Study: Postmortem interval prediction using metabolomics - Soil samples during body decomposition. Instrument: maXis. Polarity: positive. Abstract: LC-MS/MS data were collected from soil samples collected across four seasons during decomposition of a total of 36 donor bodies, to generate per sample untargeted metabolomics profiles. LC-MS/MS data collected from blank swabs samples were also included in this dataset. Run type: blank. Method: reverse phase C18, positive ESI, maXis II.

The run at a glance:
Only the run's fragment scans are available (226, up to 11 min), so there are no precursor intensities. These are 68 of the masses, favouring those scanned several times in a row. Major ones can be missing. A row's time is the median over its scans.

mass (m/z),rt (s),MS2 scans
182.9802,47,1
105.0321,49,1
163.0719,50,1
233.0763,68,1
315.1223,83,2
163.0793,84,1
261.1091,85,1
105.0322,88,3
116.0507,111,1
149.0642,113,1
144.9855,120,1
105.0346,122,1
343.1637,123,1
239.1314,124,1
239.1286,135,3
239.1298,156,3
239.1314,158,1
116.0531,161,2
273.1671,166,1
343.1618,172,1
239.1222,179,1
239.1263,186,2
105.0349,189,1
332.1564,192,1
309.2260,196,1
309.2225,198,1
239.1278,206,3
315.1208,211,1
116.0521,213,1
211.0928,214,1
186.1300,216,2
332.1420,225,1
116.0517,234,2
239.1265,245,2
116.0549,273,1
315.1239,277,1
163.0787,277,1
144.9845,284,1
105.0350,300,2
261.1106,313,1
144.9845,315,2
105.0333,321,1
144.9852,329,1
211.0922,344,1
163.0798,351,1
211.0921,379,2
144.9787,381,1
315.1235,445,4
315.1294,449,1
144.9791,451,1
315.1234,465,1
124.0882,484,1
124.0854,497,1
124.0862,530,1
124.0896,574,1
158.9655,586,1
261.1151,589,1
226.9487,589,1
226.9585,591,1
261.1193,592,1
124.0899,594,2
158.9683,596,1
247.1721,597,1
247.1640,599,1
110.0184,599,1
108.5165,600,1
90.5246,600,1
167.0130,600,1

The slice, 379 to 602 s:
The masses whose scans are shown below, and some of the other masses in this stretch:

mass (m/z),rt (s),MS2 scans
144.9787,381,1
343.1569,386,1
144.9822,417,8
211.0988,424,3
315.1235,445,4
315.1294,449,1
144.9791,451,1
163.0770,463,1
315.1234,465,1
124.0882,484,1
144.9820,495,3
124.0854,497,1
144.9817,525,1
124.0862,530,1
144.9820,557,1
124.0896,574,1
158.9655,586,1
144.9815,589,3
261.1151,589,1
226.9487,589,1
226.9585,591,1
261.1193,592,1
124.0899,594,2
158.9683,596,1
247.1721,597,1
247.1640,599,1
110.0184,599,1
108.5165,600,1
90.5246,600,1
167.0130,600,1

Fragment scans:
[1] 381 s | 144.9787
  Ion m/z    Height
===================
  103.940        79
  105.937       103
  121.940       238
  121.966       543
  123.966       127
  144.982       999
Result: Reads as inorganic or metal-containing ion. This scan alone may not settle the call. (p = 0.69)

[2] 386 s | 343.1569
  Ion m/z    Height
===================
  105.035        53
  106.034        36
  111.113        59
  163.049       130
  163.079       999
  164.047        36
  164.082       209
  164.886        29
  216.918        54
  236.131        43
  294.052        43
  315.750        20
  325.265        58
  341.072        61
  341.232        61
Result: Ion formula probably C20H23O5+. This scan alone may not settle the call. Some main peaks are unassigned, so the spectrum may be mixed.

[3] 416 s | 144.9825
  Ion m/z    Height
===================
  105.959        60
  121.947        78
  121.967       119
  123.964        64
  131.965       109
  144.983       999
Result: Ion formula probably C5H2N2NaS+. This scan alone may not settle the call.

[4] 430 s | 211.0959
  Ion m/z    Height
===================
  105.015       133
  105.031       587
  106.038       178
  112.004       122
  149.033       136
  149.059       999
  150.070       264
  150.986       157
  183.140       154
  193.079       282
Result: The ion is C11H15O4+. This scan alone may not settle the call. Some main peaks are unassigned, so the spectrum may be mixed.

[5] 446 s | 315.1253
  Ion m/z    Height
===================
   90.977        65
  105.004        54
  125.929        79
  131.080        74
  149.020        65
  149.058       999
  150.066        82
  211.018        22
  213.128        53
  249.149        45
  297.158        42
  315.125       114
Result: Tentatively Diethylene glycol dibenzoate, O=C(OCCOCCOC(=O)c1ccccc1)c1ccccc1 (C18H18O5, [M+H]+). This scan alone may not settle the call. (p = 0.66).
Peak assignments:
  315.125 C18H19O5+ (precursor)
  213.128 C15H17O+
  149.058 C9H9O2+
Chance of each structure for C18H18O5 [M+H]+:
  Diethylene glycol dibenzoate, O=C(OCCOCCOC(=O)c1ccccc1)c1ccccc1, p=0.66
  not listed, p=0.34

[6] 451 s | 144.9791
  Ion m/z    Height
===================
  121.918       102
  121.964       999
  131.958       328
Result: Reads as inorganic or metal-containing ion. (p = 0.80)

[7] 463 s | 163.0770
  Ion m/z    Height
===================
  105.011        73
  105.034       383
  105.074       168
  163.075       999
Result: The ion is C10H11O2+. This scan alone may not settle the call. (p = 0.95).
Peak assignments:
  163.075 C10H11O2+ (precursor)
  105.034 C7H5O+ loss of C3H6O
Chance of each structure:
  Allyl benzoate, C=CCOC(=O)c1ccccc1 as [M+H]+, p=0.19
  Benzoylacetone, CC(=O)CC(=O)c1ccccc1 as [M+H]+, p=0.12
  3-hydroxypropyl benzoate, O=C(OCCCO)c1ccccc1 as [M+H-H2O]+, p=0.04
  not listed, p=0.65

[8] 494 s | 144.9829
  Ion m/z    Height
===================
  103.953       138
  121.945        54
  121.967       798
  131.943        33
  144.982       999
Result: Ion formula probably C5H2N2NaS+. This scan alone may not settle the call.

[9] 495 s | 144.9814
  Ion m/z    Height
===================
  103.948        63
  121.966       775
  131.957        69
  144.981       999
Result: Ion formula probably C2H7ClO3P+.

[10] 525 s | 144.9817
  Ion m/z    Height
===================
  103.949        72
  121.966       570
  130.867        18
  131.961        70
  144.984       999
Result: Reads as inorganic or metal-containing ion. (p = 0.80)

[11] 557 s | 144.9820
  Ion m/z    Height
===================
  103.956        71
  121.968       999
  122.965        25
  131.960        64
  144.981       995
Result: Reads as chromium adduct ion (CrC2H7NO3+). (p = 0.86)

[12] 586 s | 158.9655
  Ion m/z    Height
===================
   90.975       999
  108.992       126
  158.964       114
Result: Reads as salt cluster ion. This scan alone may not settle the call. (p = 0.91)

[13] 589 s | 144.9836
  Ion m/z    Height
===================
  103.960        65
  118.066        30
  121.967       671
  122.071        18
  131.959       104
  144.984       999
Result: The ion is C5H2N2NaS+. This scan alone may not settle the call.

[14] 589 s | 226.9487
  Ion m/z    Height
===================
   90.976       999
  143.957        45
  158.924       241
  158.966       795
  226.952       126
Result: Reads as salt cluster ion. (p = 0.80)

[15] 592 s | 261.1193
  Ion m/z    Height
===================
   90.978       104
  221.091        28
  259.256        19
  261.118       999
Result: Ion formula probably C12H18N2NaO3+. (p = 0.54).
Peak assignments:
  261.118 C12H18N2NaO3+ (precursor)
  90.978 C3NaO2+

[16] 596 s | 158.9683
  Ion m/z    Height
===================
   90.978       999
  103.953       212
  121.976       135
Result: Ion formula probably C6NaO4+. (p = 0.54)

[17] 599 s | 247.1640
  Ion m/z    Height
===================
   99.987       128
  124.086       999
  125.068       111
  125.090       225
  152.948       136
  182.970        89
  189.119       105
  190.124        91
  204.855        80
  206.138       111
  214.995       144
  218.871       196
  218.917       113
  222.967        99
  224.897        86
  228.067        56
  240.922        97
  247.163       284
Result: Ion formula probably C12H19N6+. This scan alone may not settle the call. (p = 0.85).
Peak assignments:
  206.138 C10H16N5+ loss of C2H3N
  124.086 C6H10N3+

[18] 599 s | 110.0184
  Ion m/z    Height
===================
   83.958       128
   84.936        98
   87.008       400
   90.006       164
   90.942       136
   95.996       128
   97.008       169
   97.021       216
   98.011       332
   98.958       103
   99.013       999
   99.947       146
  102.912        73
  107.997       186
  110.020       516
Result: Reads as inorganic or metal-containing ion. This scan alone may not settle the call. (p = 0.80)

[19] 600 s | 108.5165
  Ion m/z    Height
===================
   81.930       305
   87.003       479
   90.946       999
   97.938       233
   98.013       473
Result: Reads as inorganic or metal-containing ion. This scan alone may not settle the call. (p = 0.76)

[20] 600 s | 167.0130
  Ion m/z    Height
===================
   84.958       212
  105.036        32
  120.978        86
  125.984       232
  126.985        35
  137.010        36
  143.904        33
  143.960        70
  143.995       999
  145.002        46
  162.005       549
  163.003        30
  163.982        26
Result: Reads as calcium adduct ion (CaC5H7N2O2+). (p = 0.86)

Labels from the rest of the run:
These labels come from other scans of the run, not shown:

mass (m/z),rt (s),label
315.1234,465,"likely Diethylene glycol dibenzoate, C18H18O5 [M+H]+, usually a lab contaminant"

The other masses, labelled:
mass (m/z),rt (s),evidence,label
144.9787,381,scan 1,probably an inorganic or metal-containing ion
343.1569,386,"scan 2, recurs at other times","tentatively C20H23O5+ (the spectrum may be mixed) (perhaps background, or a peak's tail)"
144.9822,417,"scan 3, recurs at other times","tentatively C5H2N2NaS+ (perhaps background, or a peak's tail)"
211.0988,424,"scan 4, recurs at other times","probably C11H15O4+ (the spectrum may be mixed) (perhaps background, or a peak's tail)"
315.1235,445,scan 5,"tentatively Diethylene glycol dibenzoate, C18H18O5 [M+H]+, usually a lab contaminant"
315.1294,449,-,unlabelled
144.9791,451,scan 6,probably an inorganic or metal-containing ion
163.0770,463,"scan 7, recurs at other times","probably C10H11O2+ (perhaps background, or a peak's tail)"
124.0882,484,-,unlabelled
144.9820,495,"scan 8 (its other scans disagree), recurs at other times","tentatively C5H2N2NaS+ (perhaps background, or a peak's tail)"
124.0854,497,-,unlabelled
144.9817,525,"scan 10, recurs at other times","probably an inorganic or metal-containing ion (perhaps background, or a peak's tail)"
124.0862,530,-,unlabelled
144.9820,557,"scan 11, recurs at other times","probably a chromium adduct ion (perhaps background, or a peak's tail)"
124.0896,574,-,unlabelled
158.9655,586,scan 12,probably a salt cluster ion
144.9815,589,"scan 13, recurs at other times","probably C5H2N2NaS+ (perhaps background, or a peak's tail)"
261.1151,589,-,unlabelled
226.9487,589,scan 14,probably a salt cluster ion
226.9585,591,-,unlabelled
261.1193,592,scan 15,tentatively C12H18N2NaO3+
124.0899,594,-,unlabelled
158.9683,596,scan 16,tentatively C6NaO4+
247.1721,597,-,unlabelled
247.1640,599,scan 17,tentatively C12H19N6+
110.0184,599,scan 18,probably an inorganic or metal-containing ion
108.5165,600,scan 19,probably an inorganic or metal-containing ion
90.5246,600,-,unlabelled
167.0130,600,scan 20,probably a calcium adduct ion